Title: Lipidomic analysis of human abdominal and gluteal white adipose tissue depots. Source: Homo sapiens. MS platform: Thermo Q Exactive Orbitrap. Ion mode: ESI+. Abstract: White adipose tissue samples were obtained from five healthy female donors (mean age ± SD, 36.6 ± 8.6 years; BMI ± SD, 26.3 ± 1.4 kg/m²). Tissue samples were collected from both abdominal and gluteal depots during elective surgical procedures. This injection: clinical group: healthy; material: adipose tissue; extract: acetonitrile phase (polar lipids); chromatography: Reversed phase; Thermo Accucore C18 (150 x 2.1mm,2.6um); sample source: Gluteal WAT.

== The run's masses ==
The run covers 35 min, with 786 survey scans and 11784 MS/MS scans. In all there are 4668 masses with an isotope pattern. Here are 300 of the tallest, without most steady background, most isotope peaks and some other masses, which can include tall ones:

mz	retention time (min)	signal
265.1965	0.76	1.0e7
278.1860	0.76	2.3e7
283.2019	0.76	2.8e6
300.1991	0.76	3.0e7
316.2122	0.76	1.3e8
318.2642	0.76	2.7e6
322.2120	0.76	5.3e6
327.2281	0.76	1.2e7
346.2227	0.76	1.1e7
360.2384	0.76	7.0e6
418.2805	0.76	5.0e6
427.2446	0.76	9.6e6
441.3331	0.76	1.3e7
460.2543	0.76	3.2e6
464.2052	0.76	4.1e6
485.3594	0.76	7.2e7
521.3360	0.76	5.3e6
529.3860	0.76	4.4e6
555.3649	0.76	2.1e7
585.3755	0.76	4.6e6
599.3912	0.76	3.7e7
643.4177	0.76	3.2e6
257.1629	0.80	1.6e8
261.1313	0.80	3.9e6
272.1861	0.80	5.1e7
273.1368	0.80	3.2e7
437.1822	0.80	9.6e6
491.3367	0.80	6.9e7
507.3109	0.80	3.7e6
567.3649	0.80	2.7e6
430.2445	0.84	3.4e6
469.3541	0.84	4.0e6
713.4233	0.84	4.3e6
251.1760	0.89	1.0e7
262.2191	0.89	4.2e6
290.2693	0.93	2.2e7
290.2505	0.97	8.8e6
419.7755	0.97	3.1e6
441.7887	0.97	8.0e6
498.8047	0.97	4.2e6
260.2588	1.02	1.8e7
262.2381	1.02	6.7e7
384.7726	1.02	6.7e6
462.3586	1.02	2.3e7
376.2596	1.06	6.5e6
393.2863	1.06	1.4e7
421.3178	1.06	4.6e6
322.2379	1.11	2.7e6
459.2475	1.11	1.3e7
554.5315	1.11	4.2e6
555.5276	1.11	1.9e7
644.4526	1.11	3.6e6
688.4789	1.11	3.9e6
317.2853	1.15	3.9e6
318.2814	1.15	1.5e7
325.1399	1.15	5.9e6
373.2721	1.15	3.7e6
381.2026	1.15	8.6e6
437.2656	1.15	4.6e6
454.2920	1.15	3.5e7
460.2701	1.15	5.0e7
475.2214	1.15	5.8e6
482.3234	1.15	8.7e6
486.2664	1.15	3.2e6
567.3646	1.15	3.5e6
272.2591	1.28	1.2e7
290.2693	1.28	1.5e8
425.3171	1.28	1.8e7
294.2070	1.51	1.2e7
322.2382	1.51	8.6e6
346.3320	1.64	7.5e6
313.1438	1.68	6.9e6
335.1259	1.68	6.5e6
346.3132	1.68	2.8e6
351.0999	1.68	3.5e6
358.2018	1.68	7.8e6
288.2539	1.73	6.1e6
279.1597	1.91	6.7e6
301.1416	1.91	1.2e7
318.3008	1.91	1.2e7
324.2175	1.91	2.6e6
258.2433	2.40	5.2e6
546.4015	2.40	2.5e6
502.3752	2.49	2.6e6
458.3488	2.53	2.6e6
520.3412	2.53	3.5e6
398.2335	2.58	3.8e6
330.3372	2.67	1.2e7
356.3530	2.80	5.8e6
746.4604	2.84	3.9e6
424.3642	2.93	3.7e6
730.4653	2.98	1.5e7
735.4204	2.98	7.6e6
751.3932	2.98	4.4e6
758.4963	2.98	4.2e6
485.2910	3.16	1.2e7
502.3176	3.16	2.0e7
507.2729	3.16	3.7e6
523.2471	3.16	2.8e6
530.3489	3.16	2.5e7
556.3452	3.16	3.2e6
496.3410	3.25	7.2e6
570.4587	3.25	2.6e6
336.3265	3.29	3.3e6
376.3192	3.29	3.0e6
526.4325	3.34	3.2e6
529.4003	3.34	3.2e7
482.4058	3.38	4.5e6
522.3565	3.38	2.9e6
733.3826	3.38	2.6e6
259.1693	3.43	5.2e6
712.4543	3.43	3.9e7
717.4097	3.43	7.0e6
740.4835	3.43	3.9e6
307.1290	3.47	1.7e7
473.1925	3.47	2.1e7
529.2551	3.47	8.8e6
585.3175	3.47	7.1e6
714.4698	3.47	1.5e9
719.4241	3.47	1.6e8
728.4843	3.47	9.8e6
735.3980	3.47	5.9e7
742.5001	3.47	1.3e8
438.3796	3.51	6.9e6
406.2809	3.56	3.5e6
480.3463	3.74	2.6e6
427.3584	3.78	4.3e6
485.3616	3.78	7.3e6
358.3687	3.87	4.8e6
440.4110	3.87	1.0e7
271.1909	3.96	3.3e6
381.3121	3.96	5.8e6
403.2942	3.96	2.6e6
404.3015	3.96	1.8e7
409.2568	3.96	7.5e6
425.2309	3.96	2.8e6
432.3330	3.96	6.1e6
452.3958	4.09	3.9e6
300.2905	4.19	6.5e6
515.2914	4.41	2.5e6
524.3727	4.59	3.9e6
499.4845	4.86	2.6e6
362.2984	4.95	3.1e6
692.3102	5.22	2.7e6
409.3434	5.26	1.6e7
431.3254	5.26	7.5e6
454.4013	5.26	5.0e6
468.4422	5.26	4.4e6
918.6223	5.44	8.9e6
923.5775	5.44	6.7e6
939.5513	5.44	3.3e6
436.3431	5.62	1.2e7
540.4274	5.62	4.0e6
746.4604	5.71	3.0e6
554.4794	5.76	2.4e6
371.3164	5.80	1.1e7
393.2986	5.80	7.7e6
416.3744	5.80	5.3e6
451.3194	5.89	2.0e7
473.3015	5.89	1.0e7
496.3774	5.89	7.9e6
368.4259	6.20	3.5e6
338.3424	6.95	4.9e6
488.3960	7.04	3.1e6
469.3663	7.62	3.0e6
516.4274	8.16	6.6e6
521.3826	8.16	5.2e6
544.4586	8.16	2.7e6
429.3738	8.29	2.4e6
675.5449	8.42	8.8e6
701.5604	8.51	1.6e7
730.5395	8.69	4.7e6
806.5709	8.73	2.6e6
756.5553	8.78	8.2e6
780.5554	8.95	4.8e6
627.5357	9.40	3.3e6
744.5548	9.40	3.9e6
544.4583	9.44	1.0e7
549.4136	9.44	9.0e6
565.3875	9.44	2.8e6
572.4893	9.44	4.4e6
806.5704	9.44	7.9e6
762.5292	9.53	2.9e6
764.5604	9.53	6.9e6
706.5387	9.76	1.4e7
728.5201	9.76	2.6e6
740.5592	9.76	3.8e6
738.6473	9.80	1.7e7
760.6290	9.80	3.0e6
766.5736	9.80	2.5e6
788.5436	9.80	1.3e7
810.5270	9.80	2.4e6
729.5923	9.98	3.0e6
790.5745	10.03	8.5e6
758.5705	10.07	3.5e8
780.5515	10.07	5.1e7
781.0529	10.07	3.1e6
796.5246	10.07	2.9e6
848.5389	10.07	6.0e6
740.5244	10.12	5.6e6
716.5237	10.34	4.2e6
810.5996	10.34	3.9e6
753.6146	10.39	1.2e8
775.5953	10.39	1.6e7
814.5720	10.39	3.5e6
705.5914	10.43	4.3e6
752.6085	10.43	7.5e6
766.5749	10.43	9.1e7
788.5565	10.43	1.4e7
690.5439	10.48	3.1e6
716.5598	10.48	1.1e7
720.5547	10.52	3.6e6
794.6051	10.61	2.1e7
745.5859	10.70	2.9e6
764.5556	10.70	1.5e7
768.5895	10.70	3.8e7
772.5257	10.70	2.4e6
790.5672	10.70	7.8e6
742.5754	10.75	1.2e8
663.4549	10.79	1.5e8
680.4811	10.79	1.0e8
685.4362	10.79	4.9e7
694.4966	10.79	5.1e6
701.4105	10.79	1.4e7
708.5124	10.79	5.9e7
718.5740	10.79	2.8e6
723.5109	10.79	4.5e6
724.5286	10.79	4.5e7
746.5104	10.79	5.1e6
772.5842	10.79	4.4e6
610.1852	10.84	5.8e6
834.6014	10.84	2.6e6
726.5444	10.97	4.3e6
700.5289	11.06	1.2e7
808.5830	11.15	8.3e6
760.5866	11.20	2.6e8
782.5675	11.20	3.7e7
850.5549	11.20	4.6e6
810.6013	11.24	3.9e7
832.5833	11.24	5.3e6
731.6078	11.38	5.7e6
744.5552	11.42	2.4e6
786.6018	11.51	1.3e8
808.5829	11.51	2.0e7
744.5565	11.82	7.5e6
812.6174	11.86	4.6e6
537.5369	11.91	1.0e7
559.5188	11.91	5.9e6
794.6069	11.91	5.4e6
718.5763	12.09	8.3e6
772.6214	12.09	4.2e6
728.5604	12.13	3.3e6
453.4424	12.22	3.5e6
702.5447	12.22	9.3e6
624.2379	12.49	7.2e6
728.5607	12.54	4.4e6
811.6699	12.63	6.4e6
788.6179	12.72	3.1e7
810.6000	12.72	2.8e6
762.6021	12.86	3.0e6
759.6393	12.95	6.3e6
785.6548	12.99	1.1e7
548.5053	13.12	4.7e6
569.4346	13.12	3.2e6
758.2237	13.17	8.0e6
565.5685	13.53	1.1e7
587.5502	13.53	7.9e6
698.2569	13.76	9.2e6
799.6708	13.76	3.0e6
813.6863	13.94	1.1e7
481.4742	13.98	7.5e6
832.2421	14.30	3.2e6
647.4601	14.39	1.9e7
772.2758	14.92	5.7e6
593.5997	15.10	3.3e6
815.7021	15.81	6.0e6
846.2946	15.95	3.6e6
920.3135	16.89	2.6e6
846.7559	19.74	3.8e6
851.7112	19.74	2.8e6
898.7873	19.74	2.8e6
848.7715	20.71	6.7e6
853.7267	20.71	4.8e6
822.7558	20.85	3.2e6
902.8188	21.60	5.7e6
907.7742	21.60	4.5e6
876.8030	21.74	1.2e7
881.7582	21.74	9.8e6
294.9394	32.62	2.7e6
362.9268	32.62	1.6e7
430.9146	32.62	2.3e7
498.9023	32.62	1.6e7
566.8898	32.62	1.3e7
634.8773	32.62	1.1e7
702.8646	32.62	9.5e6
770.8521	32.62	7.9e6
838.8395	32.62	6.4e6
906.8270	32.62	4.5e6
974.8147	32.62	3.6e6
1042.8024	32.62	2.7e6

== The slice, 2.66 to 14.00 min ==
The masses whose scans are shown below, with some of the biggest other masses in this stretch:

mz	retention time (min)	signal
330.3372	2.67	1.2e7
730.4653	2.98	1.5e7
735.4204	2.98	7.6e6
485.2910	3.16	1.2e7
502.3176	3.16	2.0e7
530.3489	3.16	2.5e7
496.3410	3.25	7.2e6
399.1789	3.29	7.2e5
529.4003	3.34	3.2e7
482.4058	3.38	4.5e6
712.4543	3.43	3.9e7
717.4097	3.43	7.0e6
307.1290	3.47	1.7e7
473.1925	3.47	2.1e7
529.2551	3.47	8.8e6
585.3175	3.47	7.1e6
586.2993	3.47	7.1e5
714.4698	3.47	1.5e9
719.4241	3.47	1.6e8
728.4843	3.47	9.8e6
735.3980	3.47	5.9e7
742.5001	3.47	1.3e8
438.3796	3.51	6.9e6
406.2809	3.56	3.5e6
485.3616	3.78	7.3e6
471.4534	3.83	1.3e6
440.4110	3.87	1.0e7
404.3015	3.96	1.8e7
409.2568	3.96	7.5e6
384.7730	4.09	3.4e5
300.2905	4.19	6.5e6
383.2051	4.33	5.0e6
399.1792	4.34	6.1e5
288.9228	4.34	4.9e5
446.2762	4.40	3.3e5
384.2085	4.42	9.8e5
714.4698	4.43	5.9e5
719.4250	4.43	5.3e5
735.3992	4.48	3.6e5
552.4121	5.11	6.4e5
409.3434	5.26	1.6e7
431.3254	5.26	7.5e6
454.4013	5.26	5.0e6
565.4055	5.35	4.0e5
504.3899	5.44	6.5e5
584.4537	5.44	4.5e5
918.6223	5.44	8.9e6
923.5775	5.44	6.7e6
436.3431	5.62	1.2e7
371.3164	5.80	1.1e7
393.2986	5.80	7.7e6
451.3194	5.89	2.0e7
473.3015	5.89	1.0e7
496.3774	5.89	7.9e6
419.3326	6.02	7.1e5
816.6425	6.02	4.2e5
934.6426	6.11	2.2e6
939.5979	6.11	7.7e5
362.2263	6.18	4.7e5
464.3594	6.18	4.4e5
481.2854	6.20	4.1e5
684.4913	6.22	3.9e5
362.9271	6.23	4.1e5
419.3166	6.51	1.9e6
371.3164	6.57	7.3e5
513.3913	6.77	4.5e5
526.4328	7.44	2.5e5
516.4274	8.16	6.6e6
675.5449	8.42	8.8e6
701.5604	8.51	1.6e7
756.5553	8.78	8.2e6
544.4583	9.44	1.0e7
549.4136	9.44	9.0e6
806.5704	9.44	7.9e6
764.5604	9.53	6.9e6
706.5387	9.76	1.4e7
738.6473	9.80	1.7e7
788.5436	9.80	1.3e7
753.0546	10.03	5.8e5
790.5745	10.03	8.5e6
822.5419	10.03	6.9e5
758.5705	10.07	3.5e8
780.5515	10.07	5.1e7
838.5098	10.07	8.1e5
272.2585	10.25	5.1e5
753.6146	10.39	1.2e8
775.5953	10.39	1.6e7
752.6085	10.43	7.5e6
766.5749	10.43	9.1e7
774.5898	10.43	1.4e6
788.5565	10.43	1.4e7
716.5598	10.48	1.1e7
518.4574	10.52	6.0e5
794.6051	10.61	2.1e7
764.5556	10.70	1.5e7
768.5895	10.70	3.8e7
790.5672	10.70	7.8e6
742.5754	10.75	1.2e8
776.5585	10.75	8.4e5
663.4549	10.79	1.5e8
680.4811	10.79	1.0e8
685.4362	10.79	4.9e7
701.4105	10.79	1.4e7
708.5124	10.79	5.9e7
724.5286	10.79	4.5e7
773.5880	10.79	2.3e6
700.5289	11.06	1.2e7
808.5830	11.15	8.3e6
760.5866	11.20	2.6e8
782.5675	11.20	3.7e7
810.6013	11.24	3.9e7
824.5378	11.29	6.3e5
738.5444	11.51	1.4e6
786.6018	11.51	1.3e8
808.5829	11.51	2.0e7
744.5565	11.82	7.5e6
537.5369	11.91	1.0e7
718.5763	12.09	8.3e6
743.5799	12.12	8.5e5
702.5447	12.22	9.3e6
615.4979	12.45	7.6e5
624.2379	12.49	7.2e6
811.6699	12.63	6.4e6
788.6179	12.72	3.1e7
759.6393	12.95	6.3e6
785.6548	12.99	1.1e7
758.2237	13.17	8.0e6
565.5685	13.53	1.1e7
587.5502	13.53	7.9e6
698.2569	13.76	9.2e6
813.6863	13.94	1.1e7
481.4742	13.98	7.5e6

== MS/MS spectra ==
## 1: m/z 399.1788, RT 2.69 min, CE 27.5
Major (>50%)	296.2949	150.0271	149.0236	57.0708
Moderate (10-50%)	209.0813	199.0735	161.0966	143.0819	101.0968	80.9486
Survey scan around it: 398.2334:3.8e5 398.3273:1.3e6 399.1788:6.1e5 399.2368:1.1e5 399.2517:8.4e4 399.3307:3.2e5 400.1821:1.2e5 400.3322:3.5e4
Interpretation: The ion is C18H32KO7+. This ion alone may not settle the call.
Peaks: 57.0708 = C4H9+; 101.0968 = C6H13O+; 149.0236 = C8H5O3+; 161.0966 = C11H13O+; 199.0735 = C8H16KO3+; 209.0813 = C11H13O4+

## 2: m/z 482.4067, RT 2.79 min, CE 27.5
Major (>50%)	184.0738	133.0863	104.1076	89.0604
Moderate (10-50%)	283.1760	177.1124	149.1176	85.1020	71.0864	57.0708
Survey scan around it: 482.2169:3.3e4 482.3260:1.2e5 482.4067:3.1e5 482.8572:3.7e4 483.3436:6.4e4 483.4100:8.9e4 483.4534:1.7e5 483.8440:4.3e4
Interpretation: Fragments with one fitting formula: 149.1176 C7H17O3+, 133.0863 C6H13O3+, 104.1076 C5H14NO+, 89.0604 C4H9O2+.

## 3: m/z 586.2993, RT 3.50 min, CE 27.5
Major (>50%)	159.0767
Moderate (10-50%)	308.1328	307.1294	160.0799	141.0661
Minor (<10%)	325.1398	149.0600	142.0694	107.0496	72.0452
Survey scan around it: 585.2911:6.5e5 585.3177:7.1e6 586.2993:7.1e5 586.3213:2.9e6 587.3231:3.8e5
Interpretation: Fragments with one fitting formula: 159.0767 C6H11N2O3+, 141.0661 C6H9N2O2+, 107.0496 C7H7O+. The spectrum may be mixed.

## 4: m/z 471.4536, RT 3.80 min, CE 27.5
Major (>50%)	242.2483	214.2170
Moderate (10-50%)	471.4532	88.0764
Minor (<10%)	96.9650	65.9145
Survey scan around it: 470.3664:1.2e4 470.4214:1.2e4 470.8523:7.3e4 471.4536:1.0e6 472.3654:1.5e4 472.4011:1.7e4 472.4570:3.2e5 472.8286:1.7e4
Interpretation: Formula candidates: C28H59N2O3+, score 0.69. If right, neutral C28H58N2O3, [M+H]+. If C28H59N2O3+: peaks explained: 242.2483 C15H32NO+, 214.2170 C13H28NO+, 88.0764 C4H10NO+.

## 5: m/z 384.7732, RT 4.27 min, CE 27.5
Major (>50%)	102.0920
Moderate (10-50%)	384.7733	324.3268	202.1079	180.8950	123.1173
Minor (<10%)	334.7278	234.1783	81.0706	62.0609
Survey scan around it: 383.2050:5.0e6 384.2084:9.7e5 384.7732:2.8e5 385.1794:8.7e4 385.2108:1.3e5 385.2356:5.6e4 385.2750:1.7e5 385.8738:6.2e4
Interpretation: Fragments with one fitting formula: 123.1173 C9H15+, 102.0920 C5H12NO+. The spectrum may be mixed.

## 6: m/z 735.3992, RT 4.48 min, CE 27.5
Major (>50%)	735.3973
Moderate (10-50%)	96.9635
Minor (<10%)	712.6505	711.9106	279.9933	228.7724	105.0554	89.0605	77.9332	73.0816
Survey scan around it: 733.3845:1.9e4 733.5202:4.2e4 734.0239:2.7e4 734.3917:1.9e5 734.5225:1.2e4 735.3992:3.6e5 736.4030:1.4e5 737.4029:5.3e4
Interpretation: Best ion formula, uncertain: C40H60KN2O8+. This ion alone may not settle the call.

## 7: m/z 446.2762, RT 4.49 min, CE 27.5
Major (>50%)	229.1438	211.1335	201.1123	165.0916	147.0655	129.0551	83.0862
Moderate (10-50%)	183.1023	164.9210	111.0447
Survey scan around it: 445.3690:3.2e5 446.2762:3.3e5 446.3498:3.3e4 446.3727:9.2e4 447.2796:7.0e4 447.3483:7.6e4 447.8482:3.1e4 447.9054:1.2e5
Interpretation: C22H40NO8+; most likely C22H36O8 as [M+NH4]+. No structure assigned.
Structure candidates for C22H36O8 [M+NH4]+, most likely first: O=C1CCCCC(=O)OCCCCOC(=O)CCCCC(=O)OCCCCCCO1 (in silico) 0.09; CC1(C)COC(=O)CCCCC(=O)OCC(C)(C)COC(=O)CCCCC(=O)OC1 0.04; O=C1CCCCCCC(=O)OCCCCOC(=O)CCCCC(=O)OCCCCO1 (in silico) 0.03; not listed 0.84
Peaks: 83.0862 = C6H11+; 111.0447 = C6H7O2+; 129.0551 = C6H9O3+; 147.0655 = C6H11O4+; 165.0916 = C10H13O2+; 183.1023 = C10H15O3+; 201.1123 = C10H17O4+; 211.1335 = C12H19O3+; 229.1438 = C12H21O4+

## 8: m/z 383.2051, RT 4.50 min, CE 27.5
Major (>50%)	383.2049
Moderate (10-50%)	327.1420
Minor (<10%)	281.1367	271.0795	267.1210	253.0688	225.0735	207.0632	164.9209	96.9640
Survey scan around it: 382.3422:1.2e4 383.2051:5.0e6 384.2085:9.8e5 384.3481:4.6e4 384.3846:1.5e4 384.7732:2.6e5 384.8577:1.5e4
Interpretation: Likely Tributyl citrate, CCCCOC(=O)CC(O)(CC(=O)OCCCC)C(=O)OCCCC (C18H32O7, [M+Na]+).
Structure candidates for C18H32O7 [M+Na]+, most likely first: Tributyl citrate, CCCCOC(=O)CC(O)(CC(=O)OCCCC)C(=O)OCCCC 0.89; tris(2-methylpropyl) 2-hydroxypropane-1,2,3-tricarboxylate, CC(C)COC(=O)CC(O)(CC(=O)OCC(C)C)C(=O)OCC(C)C 0.06; not listed 0.05
Peaks: 207.0632 = C9H12NaO4+ (loss of C9H20O3); 225.0735 = C9H14NaO5+ (loss of C9H18O2); 267.1210 = C12H20NaO5+ (loss of C6H12O2); 271.0795 = C10H16NaO7+ (loss of C8H16); 281.1367 = C13H22NaO5+ (loss of C5H10O2); 327.1420 = C14H24NaO7+ (loss of C4H8); 383.2049 = precursor

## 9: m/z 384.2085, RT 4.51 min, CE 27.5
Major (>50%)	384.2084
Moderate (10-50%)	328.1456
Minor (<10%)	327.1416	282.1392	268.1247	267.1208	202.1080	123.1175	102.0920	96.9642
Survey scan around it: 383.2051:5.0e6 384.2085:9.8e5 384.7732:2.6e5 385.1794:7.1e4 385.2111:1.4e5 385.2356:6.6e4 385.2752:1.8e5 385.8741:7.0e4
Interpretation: The ion is C18H32NaO7+. What was isolated is the M+1 isotope of that ion.

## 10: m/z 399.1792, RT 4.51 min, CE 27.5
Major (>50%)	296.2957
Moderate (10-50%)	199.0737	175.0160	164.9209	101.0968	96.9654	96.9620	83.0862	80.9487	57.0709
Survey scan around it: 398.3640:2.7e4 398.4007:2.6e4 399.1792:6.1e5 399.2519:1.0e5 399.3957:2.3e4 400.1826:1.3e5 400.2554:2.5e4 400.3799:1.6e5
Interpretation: The ion is C18H32KO7+. Likely class: Carboxylic acids and derivatives. This ion alone may not settle the call.
Peaks: 57.0709 = C4H9+; 83.0862 = C6H11+; 101.0968 = C6H13O+; 175.0160 = C8H8KO2+; 199.0737 = C8H16KO3+

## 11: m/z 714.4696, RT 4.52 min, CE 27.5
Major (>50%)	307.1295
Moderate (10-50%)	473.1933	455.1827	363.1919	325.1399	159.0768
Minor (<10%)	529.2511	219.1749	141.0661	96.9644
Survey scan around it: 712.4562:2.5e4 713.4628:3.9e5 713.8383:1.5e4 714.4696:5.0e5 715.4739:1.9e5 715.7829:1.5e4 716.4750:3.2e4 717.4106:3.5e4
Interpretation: Likely Antioxidant 697, CC(C)(C)c1cc(CCC(=O)OCCNC(=O)C(=O)NCCOC(=O)CCc2cc(C(C)(C)C)c(O)c(C(C)(C)C)c2)cc(C(C)(C)C)c1O (C40H60N2O8, [M+NH4]+). Likely class: Carboxylic acids and derivatives.
Structure candidates for C40H60N2O8 [M+NH4]+, most likely first: Antioxidant 697, CC(C)(C)c1cc(CCC(=O)OCCNC(=O)C(=O)NCCOC(=O)CCc2cc(C(C)(C)C)c(O)c(C(C)(C)C)c2)cc(C(C)(C)C)c1O 0.83; not listed 0.17
Peaks: 141.0661 = C6H9N2O2+; 159.0768 = C6H11N2O3+; 219.1749 = C15H23O+ from *Cc1cc(C(C)(C)C)c(O)c(C(C)(C)C)c1; 307.1295 = C15H19N2O5+; 325.1399 = C15H21N2O6+; 363.1919 = C19H27N2O5+; 473.1933 = C24H29N2O8+

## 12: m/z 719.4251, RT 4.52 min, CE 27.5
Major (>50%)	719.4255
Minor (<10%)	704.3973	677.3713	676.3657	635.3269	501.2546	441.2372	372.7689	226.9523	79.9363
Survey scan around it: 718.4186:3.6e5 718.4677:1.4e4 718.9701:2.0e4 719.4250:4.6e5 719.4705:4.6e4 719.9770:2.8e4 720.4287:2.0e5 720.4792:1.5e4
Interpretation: Best ion formula, uncertain: C40H60N2NaO8+. This ion alone may not settle the call.

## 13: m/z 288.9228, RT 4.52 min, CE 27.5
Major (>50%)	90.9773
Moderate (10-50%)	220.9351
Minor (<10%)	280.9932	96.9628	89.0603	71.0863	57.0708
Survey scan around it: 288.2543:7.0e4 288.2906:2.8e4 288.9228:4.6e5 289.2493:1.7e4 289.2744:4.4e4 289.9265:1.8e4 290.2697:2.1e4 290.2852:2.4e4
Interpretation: Likely inorganic or metal-containing ion.

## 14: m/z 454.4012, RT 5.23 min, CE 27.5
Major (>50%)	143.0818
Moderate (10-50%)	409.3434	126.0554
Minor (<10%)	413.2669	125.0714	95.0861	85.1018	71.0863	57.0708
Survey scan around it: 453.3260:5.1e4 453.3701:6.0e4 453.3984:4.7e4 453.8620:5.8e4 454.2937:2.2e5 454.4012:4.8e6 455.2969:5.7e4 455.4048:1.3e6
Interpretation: Ion C26H52N3O3+; neutral C26H51N3O3, RDBE 3; structure open.
Peaks: 125.0714 = C6H9N2O+; 126.0554 = C6H8NO2+; 143.0818 = C6H11N2O2+; 409.3434 = C24H45N2O3+ (loss of C2H7N)

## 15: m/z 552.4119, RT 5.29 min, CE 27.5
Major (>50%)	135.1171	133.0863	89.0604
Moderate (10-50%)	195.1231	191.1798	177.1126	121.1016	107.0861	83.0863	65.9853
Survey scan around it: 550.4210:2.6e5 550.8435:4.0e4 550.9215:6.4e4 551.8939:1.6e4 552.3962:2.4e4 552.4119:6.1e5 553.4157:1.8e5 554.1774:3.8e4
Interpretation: Best ion formula, uncertain: C28H58NO9+.
Peaks: 83.0863 = C6H11+; 89.0604 = C4H9O2+; 107.0861 = C8H11+; 121.1016 = C9H13+; 133.0863 = C6H13O3+; 135.1171 = C10H15+; 177.1126 = C8H17O4+; 191.1798 = C14H23+; 195.1231 = C8H19O5+

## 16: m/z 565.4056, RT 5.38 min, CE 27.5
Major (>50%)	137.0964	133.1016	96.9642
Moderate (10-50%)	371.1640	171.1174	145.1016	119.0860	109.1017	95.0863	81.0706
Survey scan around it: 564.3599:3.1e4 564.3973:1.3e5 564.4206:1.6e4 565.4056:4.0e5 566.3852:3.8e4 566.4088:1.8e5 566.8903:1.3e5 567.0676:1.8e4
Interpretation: C40H53O2+; most likely C40H52O2 as [M+H]+. No structure assigned.
Structure candidates for C40H52O2 [M+H]+, most likely first: Alloxanthin, CC(C#CC1=C(C)CC(O)CC1(C)C)=CC=CC(C)=CC=CC=C(C)C=CC=C(C)C#CC1=C(C)CC(O)CC1(C)C 0.14; not listed 0.86
Peaks: 81.0706 = C6H9+; 95.0863 = C7H11+; 109.1017 = C8H13+; 119.0860 = C9H11+; 133.1016 = C10H13+; 137.0964 = C9H13O+; 145.1016 = C11H13+; 171.1174 = C13H15+

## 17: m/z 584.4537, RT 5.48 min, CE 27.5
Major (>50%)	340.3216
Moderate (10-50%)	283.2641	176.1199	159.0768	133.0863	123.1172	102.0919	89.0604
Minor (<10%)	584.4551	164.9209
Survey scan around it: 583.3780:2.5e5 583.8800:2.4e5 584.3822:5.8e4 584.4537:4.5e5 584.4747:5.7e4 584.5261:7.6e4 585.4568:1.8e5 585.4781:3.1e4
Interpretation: C33H62NO7+; most likely C33H61NO7 as [M+H]+. No structure assigned.
Structure candidates for C33H61NO7 [M+H]+, most likely first: CCCCCCCCCCCCCCCC(=O)OCCN1C(C)(C)CC(OC(=O)CCC(=O)OCCO)CC1(C)C (in silico) 0.19; not listed 0.81
Peaks: 102.0919 = C5H12NO+; 123.1172 = C9H15+; 176.1199 = C12H16O+•; 283.2641 = C18H35O2+; 340.3216 = C21H42NO2+; 584.4551 = precursor

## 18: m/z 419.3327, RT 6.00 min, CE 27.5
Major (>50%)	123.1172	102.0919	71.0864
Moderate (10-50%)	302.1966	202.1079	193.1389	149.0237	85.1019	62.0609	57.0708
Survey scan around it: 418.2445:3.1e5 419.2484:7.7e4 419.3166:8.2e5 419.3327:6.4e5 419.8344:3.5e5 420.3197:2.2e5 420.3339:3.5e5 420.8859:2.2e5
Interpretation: Likely multiply charged ion. This ion alone may not settle the call. The spectrum may be mixed.

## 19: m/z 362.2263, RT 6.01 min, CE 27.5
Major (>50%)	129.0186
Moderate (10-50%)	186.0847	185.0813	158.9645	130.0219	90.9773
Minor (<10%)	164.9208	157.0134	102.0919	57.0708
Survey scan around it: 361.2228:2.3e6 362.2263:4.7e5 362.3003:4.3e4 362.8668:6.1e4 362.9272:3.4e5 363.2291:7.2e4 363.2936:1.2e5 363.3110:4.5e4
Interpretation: Likely Tributyl citrate, CCCCOC(=O)CC(O)(CC(=O)OCCCC)C(=O)OCCCC (C18H32O7, [M+H]+). Likely class: Carboxylic acids and derivatives. What was isolated is the M+1 isotope of that ion.

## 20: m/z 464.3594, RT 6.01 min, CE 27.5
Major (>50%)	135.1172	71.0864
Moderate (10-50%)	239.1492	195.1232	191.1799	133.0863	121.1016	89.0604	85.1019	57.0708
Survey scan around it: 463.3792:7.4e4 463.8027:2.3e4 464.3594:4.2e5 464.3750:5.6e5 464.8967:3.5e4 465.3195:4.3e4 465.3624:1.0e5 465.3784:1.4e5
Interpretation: Best ion formula, uncertain: C24H50NO7+. The call may need more than this one scan. The spectrum may be mixed.
Structure candidates for C24H46O7 [M+NH4]+, most likely first: Tetraethylene glycol di(2-ethylhexanoate), CCCCC(CC)C(=O)OCCOCCOCCOCCOC(=O)C(CC)CCCC 0.48; 2-[2-[2-(2-octanoyloxyethoxy)ethoxy]ethoxy]ethyl octanoate, CCCCCCCC(=O)OCCOCCOCCOCCOC(=O)CCCCCCC 0.03; not listed 0.49
Peaks: 57.0708 = C4H9+; 71.0864 = C5H11+; 85.1019 = C6H13+; 121.1016 = C9H13+; 135.1172 = C10H15+; 191.1799 = C14H23+; 195.1232 = C8H19O5+; 239.1492 = C10H23O6+

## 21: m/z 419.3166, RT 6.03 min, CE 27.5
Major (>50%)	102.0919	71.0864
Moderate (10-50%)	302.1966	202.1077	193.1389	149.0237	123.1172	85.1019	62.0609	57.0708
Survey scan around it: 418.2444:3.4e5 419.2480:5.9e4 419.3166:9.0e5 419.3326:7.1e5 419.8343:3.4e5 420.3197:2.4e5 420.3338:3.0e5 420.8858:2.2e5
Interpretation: C26H43O4+; most likely C26H42O4 as [M+H]+. No structure assigned. Likely class: Benzene and substituted derivatives.
Structure candidates for C26H42O4 [M+H]+, most likely first: Maxacalcitol, C=C1C(=CC=C2CCCC3(C)C2CCC3C(C)OCCC(C)(C)O)CC(O)CC1O 0.36; Diisononyl phthalate, CC(C)CCCCCCOC(=O)c1ccccc1C(=O)OCCCCCCC(C)C 0.09; bis(4,5,5-trimethylhexyl) benzene-1,2-dicarboxylate, CC(CCCOC(=O)c1ccccc1C(=O)OCCCC(C)C(C)(C)C)C(C)(C)C 0.04; Octyl decyl phthalate, CCCCCCCCCCOC(=O)c1ccccc1C(=O)OCCCCCCCC 0.04; not listed 0.47
Peaks: 57.0708 = C4H9+; 71.0864 = C5H11+; 85.1019 = C6H13+; 123.1172 = C9H15+; 149.0237 = C8H5O3+

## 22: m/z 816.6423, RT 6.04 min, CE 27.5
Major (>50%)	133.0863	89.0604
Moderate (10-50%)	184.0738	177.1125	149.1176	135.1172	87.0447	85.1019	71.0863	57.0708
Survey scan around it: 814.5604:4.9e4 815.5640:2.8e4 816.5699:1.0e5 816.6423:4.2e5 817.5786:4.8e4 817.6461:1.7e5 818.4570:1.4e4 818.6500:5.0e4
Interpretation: Fragments with one fitting formula: 149.1176 C7H17O3+, 135.1172 C10H15+, 133.0863 C6H13O3+, 89.0604 C4H9O2+, 87.0447 C4H7O2+.

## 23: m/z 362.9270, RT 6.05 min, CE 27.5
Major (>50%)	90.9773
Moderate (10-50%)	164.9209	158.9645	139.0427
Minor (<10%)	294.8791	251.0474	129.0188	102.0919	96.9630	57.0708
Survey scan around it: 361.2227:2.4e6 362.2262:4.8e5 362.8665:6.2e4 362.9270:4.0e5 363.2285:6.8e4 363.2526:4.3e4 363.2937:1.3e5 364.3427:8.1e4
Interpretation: Likely salt cluster ion. The spectrum may be mixed.

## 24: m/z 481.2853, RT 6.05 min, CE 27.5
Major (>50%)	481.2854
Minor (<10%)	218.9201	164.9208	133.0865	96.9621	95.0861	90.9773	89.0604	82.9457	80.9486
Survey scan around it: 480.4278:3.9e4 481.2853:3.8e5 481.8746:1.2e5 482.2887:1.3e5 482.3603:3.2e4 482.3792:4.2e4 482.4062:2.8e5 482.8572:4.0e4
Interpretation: Best ion formula, uncertain: C28H43NaO3P+. This ion alone may not settle the call.

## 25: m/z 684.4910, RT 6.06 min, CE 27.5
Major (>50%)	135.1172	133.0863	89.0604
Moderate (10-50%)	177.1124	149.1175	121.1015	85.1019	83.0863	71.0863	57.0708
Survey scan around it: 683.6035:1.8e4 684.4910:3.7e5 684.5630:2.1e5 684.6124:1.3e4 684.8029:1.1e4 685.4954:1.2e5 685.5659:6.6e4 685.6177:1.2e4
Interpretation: Best ion formula, uncertain: C34H70NO12+.
Structure candidates for C34H66O12 [M+NH4]+, most likely first: CC(C)CC(C)(C#CC(C)(CC(C)C)OCCOCCOCCOCCOCCO)OCCOCCOCCOCCOCCO 0.35; not listed 0.65
Peaks: 57.0708 = C4H9+; 71.0863 = C5H11+; 83.0863 = C6H11+; 85.1019 = C6H13+; 89.0604 = C4H9O2+; 121.1015 = C9H13+; 133.0863 = C6H13O3+; 135.1172 = C10H15+; 149.1175 = C7H17O3+; 177.1124 = C8H17O4+

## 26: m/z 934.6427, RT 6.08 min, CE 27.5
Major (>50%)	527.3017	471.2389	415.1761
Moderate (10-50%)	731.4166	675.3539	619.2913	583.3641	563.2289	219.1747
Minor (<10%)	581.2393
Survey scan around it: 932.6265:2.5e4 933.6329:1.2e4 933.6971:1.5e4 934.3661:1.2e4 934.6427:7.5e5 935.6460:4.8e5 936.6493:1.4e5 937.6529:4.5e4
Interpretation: Tentatively CC(C)(C)c1cc(CCC(=O)OCC(CO)(COC(=O)CCc2cc(C(C)(C)C)c(O)c(C(C)(C)C)c2)COC(=O)CCc2cc(C(C)(C)C)c(O)c(C(C)(C)C)c2)cc(C(C)(C)C)c1O (C56H84O10, [M+NH4]+).
Structure candidates for C56H84O10 [M+NH4]+, most likely first: CC(C)(C)c1cc(CCC(=O)OCC(CO)(COC(=O)CCc2cc(C(C)(C)C)c(O)c(C(C)(C)C)c2)COC(=O)CCc2cc(C(C)(C)C)c(O)c(C(C)(C)C)c2)cc(C(C)(C)C)c1O 0.70; not listed 0.30
Peaks: 219.1747 = C15H23O+; 415.1761 = C23H27O7+; 471.2389 = C27H35O7+; 527.3017 = C31H43O7+; 581.2393 = C32H37O10+; 583.3641 = C35H51O7+

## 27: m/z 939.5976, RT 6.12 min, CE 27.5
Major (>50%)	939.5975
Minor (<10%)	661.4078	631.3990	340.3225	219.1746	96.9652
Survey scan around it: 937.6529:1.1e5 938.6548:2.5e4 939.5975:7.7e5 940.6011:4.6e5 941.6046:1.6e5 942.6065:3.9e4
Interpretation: Comes out with scan 26, and the two masses fit one molecule, C56H84O10, as [M+NH4]+ there and [M+Na]+ here. Likely CC(C)(C)c1cc(CCC(=O)OCC(CO)(COC(=O)CCc2cc(C(C)(C)C)c(O)c(C(C)(C)C)c2)COC(=O)CCc2cc(C(C)(C)C)c(O)c(C(C)(C)C)c2)cc(C(C)(C)C)c1O (C56H84O10, [M+Na]+).
Structure candidates for C56H84O10 [M+Na]+, most likely first: CC(C)(C)c1cc(CCC(=O)OCC(CO)(COC(=O)CCc2cc(C(C)(C)C)c(O)c(C(C)(C)C)c2)COC(=O)CCc2cc(C(C)(C)C)c(O)c(C(C)(C)C)c2)cc(C(C)(C)C)c1O 0.73; not listed 0.27
Peaks: 219.1746 = C15H23O+ from *Cc1cc(C(C)(C)C)c(O)c(C(C)(C)C)c1; 631.3990 = C38H56NaO6+; 661.4078 = C39H58NaO7+; 939.5975 = precursor

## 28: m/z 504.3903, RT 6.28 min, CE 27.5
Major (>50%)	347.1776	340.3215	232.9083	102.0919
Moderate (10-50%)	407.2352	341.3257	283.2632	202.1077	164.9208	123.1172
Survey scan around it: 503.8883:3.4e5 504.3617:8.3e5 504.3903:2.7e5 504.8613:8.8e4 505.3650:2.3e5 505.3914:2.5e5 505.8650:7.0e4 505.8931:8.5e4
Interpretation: Fragments with one fitting formula: 123.1172 C9H15+, 102.0919 C5H12NO+. The spectrum may be mixed.

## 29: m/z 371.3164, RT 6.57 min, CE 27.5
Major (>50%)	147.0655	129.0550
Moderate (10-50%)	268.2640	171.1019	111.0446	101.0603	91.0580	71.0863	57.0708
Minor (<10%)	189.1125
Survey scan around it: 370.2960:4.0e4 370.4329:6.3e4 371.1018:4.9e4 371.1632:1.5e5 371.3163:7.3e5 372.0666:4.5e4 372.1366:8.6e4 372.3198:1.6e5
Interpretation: Tentatively Di(2-ethylhexyl) adipate, CCCCC(CC)COC(=O)CCCCC(=O)OCC(CC)CCCC (C22H42O4, [M+H]+).
Structure candidates for C22H42O4 [M+H]+, most likely first: Di(2-ethylhexyl) adipate, CCCCC(CC)COC(=O)CCCCC(=O)OCC(CC)CCCC 0.68; Dioctyl adipate, CCCCCCCCOC(=O)CCCCC(=O)OCCCCCCCC 0.08; not listed 0.24
Peaks: 57.0708 = C4H9+; 71.0863 = C5H11+; 101.0603 = C5H9O2+; 111.0446 = C6H7O2+; 129.0550 = C6H9O3+; 147.0655 = C6H11O4+; 171.1019 = C9H15O3+; 189.1125 = C9H17O4+ (loss of C13H26)

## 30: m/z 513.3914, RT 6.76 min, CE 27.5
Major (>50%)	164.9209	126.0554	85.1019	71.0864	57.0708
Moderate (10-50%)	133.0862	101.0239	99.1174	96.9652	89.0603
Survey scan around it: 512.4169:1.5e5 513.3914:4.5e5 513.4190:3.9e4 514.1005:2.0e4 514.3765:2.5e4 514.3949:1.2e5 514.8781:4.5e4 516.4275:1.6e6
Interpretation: Fragments with one fitting formula: 133.0862 C6H13O3+, 126.0554 C6H8NO2+, 101.0239 C4H5O3+, 99.1174 C7H15+, 89.0603 C4H9O2+, 85.1019 C6H13+.

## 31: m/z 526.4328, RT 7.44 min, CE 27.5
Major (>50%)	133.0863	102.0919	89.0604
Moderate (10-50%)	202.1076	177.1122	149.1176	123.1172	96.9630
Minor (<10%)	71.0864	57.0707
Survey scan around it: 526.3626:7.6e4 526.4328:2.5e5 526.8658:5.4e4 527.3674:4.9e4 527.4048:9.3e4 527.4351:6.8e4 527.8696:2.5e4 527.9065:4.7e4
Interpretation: The ion is C27H60NO8+. Likely class: Organooxygen compounds. This scan alone may not settle the call.
Peaks: 57.0707 = C4H9+; 71.0864 = C5H11+; 123.1172 = C9H15+; 149.1176 = C7H17O3+; 202.1076 = C9H16NO4+

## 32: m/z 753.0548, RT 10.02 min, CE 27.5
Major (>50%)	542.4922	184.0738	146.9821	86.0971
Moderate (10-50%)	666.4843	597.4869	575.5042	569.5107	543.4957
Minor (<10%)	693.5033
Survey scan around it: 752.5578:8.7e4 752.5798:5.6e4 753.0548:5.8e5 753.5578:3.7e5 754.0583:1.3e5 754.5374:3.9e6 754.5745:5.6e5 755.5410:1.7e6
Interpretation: Likely multiply charged ion. This ion alone may not settle the call.

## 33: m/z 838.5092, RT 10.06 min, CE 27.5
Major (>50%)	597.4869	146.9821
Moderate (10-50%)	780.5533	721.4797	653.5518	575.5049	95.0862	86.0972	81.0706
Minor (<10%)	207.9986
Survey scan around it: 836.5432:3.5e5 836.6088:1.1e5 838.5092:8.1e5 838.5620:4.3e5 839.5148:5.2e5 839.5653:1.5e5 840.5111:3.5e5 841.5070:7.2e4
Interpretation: Fragments with one fitting formula: 95.0862 C7H11+, 86.0972 C5H12N+.

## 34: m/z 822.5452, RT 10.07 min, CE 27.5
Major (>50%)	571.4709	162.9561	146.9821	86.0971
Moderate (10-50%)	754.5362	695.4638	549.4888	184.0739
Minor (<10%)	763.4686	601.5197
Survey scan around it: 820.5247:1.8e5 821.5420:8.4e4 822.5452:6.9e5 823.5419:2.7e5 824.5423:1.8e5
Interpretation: Fragments with one fitting formula: 86.0971 C5H12N+.

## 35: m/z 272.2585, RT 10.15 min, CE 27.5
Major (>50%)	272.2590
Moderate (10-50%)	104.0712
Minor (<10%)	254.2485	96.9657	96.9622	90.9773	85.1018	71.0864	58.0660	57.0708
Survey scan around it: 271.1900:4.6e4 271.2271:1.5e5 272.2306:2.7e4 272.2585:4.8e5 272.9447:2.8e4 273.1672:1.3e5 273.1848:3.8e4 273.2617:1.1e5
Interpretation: [M+H]+ of C16H33NO2; probably 2-(Dodecyldimethylammonio)acetate, CCCCCCCCCCCC[N+](C)(C)CC(=O)[O-] or a near isomer.
Peaks: 57.0708 = C4H9+; 58.0660 = C3H8N+; 71.0864 = C5H11+; 85.1018 = C6H13+ (loss of C10H21NO2); 104.0712 = C4H10NO2+ (loss of C12H24); 254.2485 = C16H32NO+ (loss of H2O); 272.2590 = precursor

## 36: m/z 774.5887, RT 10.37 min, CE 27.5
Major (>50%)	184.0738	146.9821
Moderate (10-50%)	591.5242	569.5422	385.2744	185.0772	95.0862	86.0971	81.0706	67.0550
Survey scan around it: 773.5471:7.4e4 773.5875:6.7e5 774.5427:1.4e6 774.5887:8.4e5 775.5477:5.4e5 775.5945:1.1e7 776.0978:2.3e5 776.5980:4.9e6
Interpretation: Fragments with one fitting formula: 95.0862 C7H11+, 86.0971 C5H12N+, 81.0706 C6H9+. The spectrum may be mixed.

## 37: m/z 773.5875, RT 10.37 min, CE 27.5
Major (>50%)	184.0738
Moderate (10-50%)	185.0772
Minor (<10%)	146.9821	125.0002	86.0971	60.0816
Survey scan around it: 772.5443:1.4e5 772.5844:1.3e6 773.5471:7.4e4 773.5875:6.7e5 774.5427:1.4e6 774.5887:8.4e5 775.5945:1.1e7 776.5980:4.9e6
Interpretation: Best ion formula, uncertain: C43H83NO8P+.

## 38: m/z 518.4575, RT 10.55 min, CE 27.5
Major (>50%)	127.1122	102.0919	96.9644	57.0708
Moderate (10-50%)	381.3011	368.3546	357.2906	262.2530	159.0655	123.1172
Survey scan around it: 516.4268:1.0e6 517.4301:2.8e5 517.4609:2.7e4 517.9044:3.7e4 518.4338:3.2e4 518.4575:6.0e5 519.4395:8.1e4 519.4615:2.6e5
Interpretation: Fragments with one fitting formula: 159.0655 C7H11O4+, 127.1122 C8H15O+, 123.1172 C9H15+, 102.0919 C5H12NO+.

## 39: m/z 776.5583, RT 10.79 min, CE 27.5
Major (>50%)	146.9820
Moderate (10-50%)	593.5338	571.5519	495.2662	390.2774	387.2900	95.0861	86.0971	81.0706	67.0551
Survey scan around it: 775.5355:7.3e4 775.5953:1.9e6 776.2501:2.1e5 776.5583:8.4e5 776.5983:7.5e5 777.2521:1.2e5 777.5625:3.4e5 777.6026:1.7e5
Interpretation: Best ion formula, uncertain: C45H79NO7P+. The spectrum may be mixed.

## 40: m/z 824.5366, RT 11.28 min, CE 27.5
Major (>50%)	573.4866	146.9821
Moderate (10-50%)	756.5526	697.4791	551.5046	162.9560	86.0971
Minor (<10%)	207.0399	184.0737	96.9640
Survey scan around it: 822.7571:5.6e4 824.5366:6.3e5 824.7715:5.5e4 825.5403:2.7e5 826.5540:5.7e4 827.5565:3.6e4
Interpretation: Fragments with one fitting formula: 86.0971 C5H12N+.

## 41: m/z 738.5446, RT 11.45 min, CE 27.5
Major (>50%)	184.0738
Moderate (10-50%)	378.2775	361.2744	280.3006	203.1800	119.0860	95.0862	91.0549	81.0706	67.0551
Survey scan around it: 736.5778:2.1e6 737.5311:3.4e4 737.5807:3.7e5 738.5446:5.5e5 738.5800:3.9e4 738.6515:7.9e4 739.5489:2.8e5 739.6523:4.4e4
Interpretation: Best ion formula, uncertain: C42H77NO7P+. Likely class: Glycerophospholipids.
Peaks: 67.0551 = C5H7+; 81.0706 = C6H9+; 91.0549 = C7H7+; 95.0862 = C7H11+; 119.0860 = C9H11+; 184.0738 = C5H15NO4P+; 203.1800 = C15H23+; 280.3006 = C19H38N+; 361.2744 = C23H37O3+; 378.2775 = C19H41NO4P+

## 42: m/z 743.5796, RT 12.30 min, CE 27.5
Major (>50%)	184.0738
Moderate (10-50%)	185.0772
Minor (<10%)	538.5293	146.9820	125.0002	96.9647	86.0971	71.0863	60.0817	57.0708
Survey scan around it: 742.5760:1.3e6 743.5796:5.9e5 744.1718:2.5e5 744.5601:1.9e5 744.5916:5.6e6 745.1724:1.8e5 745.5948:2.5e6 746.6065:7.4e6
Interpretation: [M+H]+ of PC O-34:3, C42H80NO7P. What was isolated is the M+1 isotope of that ion.

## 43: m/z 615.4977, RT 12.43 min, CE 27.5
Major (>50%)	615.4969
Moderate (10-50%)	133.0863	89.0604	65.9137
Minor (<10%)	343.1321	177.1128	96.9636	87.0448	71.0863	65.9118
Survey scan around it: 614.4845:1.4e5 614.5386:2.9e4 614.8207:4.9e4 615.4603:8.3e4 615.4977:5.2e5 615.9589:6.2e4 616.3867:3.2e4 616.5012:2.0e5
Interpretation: C37H68NaO5+; most likely C37H68O5 as [M+Na]+. No structure assigned. This scan alone may not settle the call.
Peaks: 71.0863 = C5H11+; 87.0448 = C4H7O2+; 615.4969 = precursor

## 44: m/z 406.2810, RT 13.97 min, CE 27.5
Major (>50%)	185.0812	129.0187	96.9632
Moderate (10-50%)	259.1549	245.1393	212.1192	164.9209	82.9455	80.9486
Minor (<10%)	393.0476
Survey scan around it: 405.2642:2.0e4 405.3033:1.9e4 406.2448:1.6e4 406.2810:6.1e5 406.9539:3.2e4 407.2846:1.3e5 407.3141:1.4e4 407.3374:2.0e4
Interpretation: [M+NH4]+ of C20H36O7; a weak lead is CCCCCCOC(=O)C(O)(CC(=O)OCCCC)CC(=O)OCCCC or something close to it.
Structure candidates for C20H36O7 [M+NH4]+, most likely first: CCCCCCOC(=O)C(O)(CC(=O)OCCCC)CC(=O)OCCCC 0.41; CCCCCCOC(=O)CC(O)(CC(=O)OCCCC)C(=O)OCCCC (in silico) 0.07; not listed 0.52
Peaks: 129.0187 = C5H5O4+; 185.0812 = C9H13O4+; 212.1192 = C15H16O+•; 245.1393 = C12H21O5+ (loss of C8H19NO2); 259.1549 = C13H23O5+ (loss of C7H17NO2)

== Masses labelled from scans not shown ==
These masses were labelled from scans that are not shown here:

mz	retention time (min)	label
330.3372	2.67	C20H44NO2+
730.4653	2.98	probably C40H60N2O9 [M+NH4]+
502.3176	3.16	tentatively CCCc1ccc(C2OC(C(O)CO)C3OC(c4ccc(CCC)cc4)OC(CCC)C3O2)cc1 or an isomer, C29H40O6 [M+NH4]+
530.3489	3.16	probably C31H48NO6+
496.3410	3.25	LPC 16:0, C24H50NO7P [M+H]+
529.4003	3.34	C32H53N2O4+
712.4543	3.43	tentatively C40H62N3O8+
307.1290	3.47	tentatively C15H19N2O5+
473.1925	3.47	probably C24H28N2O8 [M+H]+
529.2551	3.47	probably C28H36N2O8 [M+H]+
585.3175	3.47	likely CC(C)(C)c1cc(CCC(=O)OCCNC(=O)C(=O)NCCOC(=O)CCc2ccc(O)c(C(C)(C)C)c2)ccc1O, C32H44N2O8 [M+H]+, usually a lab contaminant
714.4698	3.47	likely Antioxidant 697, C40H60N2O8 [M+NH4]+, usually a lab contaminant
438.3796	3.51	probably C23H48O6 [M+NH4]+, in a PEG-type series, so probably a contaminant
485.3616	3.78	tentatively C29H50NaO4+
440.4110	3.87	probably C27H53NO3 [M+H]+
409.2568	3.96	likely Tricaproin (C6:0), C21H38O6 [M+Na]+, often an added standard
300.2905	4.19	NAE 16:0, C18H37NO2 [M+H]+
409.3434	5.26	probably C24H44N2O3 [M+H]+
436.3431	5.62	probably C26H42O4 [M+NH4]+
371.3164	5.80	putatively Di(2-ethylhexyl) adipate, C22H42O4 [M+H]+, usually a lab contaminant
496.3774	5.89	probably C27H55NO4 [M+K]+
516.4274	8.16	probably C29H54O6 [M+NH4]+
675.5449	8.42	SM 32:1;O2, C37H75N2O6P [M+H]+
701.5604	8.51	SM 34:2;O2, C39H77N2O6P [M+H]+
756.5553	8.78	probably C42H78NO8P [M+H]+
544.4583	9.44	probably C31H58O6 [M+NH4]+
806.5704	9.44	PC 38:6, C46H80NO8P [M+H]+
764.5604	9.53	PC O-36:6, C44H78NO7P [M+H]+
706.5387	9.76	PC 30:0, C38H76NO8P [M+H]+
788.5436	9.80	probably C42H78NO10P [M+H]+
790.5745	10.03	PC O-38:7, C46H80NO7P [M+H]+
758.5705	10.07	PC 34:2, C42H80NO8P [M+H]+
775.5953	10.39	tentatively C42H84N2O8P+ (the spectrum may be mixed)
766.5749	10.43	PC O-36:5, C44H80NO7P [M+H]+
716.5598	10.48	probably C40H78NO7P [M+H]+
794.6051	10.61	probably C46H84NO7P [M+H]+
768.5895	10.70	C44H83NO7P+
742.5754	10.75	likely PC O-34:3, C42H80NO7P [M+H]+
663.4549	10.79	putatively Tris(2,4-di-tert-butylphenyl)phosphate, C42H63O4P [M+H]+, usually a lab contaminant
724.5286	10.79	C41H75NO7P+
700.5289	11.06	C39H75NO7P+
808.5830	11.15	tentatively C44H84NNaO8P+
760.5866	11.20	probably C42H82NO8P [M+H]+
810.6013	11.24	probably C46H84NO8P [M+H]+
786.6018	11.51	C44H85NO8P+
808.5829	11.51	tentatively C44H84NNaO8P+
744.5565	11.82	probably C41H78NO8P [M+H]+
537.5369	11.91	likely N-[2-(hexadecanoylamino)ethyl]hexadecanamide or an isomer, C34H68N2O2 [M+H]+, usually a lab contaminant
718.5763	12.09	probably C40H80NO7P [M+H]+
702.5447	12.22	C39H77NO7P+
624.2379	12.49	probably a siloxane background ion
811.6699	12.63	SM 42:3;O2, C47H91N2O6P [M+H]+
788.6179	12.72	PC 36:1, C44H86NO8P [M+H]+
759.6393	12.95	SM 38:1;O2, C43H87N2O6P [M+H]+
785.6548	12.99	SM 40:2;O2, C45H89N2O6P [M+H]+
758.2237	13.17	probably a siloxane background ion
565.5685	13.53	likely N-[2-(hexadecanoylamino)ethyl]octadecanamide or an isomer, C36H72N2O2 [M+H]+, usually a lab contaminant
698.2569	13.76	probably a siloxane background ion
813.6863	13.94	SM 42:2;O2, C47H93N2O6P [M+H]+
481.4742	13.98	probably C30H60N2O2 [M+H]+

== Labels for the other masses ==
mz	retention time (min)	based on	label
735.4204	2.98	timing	probably [M+Na]+ of the molecule that gives 730.4653 (C40H60N2O9)
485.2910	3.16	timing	probably [M+H]+ of the molecule that gives 502.3176 (C29H40O6)
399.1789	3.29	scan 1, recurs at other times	probably C18H32KO7+ (perhaps background, or a peak's tail)
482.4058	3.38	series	probably an ethoxylated polymer, one of a series with steps of C2H4O
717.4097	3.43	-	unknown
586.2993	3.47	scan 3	unknown
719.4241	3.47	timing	probably [M+Na]+ of the molecule that gives 714.4698 (likely Antioxidant 697), usually a lab contaminant
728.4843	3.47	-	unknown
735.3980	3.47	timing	probably [M+K]+ of the molecule that gives 714.4698 (likely Antioxidant 697), usually a lab contaminant
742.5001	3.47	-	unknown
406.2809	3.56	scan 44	tentatively CCCCCCOC(=O)C(O)(CC(=O)OCCCC)CC(=O)OCCCC or an isomer, C20H36O7 [M+NH4]+, usually a lab contaminant
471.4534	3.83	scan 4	unknown
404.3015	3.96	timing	probably [M+NH4]+ of the molecule that gives 409.2568 (likely Tricaproin (C6:0)), often an added standard
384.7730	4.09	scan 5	unknown
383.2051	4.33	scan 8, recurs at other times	likely Tributyl citrate, C18H32O7 [M+Na]+, usually a lab contaminant (perhaps background, or a peak's tail)
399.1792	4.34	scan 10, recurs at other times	probably C18H32KO7+ (perhaps background, or a peak's tail)
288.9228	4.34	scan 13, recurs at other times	probably an inorganic or metal-containing ion (perhaps background, or a peak's tail)
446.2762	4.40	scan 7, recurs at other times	probably C22H36O8 [M+NH4]+ (perhaps background, or a peak's tail)
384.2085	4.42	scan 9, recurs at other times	perhaps an isotope peak of C18H32NaO7+ (perhaps background, or a peak's tail)
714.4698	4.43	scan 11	likely Antioxidant 697, C40H60N2O8 [M+NH4]+, usually a lab contaminant
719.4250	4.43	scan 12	tentatively C40H60N2NaO8+
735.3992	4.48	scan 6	tentatively C40H60KN2O8+
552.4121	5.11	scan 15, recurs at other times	tentatively C28H58NO9+ (perhaps background, or a peak's tail)
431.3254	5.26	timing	probably [M+Na]+ of the molecule that gives 409.3434 (C24H44N2O3)
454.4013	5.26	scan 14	C26H52N3O3+
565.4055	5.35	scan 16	probably C40H52O2 [M+H]+
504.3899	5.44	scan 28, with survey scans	probably an isotope peak of 503.8881
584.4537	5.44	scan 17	probably C33H61NO7 [M+H]+
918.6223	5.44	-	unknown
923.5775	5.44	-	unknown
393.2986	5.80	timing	probably [M+Na]+ of the molecule that gives 371.3164 (putatively Di(2-ethylhexyl) adipate), usually a lab contaminant
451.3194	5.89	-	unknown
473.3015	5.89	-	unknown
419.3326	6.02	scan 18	probably a multiply charged ion
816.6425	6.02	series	probably an ethoxylated polymer, one of a series with steps of C2H4O
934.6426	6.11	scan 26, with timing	probably [M+NH4]+ of the molecule that gives 939.5979 (C56H84O10), usually a lab contaminant
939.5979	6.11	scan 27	likely CC(C)(C)c1cc(CCC(=O)OCC(CO)(COC(=O)CCc2cc(C(C)(C)C)c(O)c(C(C)(C)C)c2)COC(=O)CCc2cc(C(C)(C)C)c(O)c(C(C)(C)C)c2)cc(C(C)(C)C)c1O, C56H84O10 [M+Na]+, usually a lab contaminant
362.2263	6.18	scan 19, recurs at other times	perhaps an isotope peak of C18H33O7+ (perhaps background, or a peak's tail)
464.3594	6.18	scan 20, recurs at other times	tentatively C24H50NO7+ (the spectrum may be mixed) (perhaps background, or a peak's tail)
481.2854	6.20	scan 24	tentatively C28H43NaO3P+
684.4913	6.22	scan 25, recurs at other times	tentatively C34H70NO12+ (perhaps background, or a peak's tail)
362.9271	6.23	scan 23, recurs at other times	probably a salt cluster ion (perhaps background, or a peak's tail)
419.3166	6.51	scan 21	probably C26H42O4 [M+H]+
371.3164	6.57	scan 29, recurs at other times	tentatively Di(2-ethylhexyl) adipate, C22H42O4 [M+H]+, usually a lab contaminant (perhaps background, or a peak's tail)
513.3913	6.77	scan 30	unknown
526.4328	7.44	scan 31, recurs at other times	probably C27H60NO8+ (perhaps background, or a peak's tail)
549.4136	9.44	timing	probably [M+Na]+ of the molecule that gives 544.4583 (C31H58O6)
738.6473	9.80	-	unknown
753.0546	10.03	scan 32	probably a multiply charged ion
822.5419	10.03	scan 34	unknown
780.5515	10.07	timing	probably [M+Na]+ of the molecule that gives 758.5705 (PC 34:2)
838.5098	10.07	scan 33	unknown
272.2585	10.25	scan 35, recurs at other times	likely 2-(Dodecyldimethylammonio)acetate or an isomer, C16H33NO2 [M+H]+, usually a lab contaminant (perhaps background, or a peak's tail)
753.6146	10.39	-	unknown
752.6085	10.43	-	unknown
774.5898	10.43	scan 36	unknown
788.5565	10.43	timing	probably [M+Na]+ of the molecule that gives 766.5749 (PC O-36:5)
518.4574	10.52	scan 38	unknown
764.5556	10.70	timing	probably [M+Na]+ of the molecule that gives 742.5754 (likely PC O-34:3)
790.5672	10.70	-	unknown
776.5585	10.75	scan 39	tentatively C45H79NO7P+ (the spectrum may be mixed)
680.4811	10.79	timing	probably [M+NH4]+ of the molecule that gives 663.4549 (putatively Tris(2,4-di-tert-butylphenyl)phosphate), usually a lab contaminant
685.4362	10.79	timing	probably [M+Na]+ of the molecule that gives 663.4549 (putatively Tris(2,4-di-tert-butylphenyl)phosphate), usually a lab contaminant
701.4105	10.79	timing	probably [M+K]+ of the molecule that gives 663.4549 (putatively Tris(2,4-di-tert-butylphenyl)phosphate), usually a lab contaminant
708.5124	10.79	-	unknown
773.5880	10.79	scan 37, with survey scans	probably an isotope peak of 772.5842
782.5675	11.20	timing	probably [M+Na]+ of the molecule that gives 760.5866 (C42H82NO8P)
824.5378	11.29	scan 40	unknown
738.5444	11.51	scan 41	tentatively C42H77NO7P+
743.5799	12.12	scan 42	perhaps an isotope peak of C42H81NO7P+
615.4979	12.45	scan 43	probably C37H68O5 [M+Na]+
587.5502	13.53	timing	probably [M+Na]+ of the molecule that gives 565.5685 (likely N-[2-(hexadecanoylamino)ethyl]octadecanamide or an isomer), usually a lab contaminant

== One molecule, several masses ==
- At 2.98 min, 2 masses probably come from one molecule, C40H60N2O9: 730.4653 [M+NH4]+ and 735.4204 [M+Na]+.
- At 3.16 min, 2 masses probably come from one molecule, tentatively CCCc1ccc(C2OC(C(O)CO)C3OC(c4ccc(CCC)cc4)OC(CCC)C3O2)cc1 or an isomer (C29H40O6): 502.3176 [M+NH4]+ and 485.2910 [M+H]+.
- At 3.47 min, 3 masses probably come from one molecule, likely Antioxidant 697 (C40H60N2O8), usually a lab contaminant: 714.4698 [M+NH4]+, 719.4241 [M+Na]+ and 735.3980 [M+K]+.
- At 3.96 min, 2 masses probably come from one molecule, likely Tricaproin (C6:0) (C21H38O6), often an added standard: 409.2568 [M+Na]+ and 404.3015 [M+NH4]+.
- At 5.26 min, 2 masses probably come from one molecule, C24H44N2O3: 409.3434 [M+H]+ and 431.3254 [M+Na]+.
- At 5.80 min, 2 masses probably come from one molecule, putatively Di(2-ethylhexyl) adipate (C22H42O4), usually a lab contaminant: 371.3164 [M+H]+ and 393.2986 [M+Na]+.
- At 6.11 min, 2 masses probably come from one molecule, likely CC(C)(C)c1cc(CCC(=O)OCC(CO)(COC(=O)CCc2cc(C(C)(C)C)c(O)c(C(C)(C)C)c2)COC(=O)CCc2cc(C(C)(C)C)c(O)c(C(C)(C)C)c2)cc(C(C)(C)C)c1O (C56H84O10), usually a lab contaminant: 939.5979 [M+Na]+ and 934.6426 [M+NH4]+.
- At 9.44 min, 2 masses probably come from one molecule, C31H58O6: 544.4583 [M+NH4]+ and 549.4136 [M+Na]+.
- At 10.07 min, 2 masses probably come from one molecule, PC 34:2 (C42H80NO8P): 758.5705 [M+H]+ and 780.5515 [M+Na]+.
- At 10.43 min, 2 masses probably come from one molecule, PC O-36:5 (C44H80NO7P): 766.5749 [M+H]+ and 788.5565 [M+Na]+.
- At 10.75 min, 2 masses probably come from one molecule, likely PC O-34:3 (C42H80NO7P): 742.5754 [M+H]+ and 764.5556 [M+Na]+.
- At 10.79 min, 4 masses probably come from one molecule, putatively Tris(2,4-di-tert-butylphenyl)phosphate (C42H63O4P), usually a lab contaminant: 663.4549 [M+H]+, 685.4362 [M+Na]+, 680.4811 [M+NH4]+ and 701.4105 [M+K]+.
- At 11.20 min, 2 masses probably come from one molecule, C42H82NO8P: 760.5866 [M+H]+ and 782.5675 [M+Na]+.
- At 13.53 min, 2 masses probably come from one molecule, likely N-[2-(hexadecanoylamino)ethyl]octadecanamide or an isomer (C36H72N2O2), usually a lab contaminant: 565.5685 [M+H]+ and 587.5502 [M+Na]+.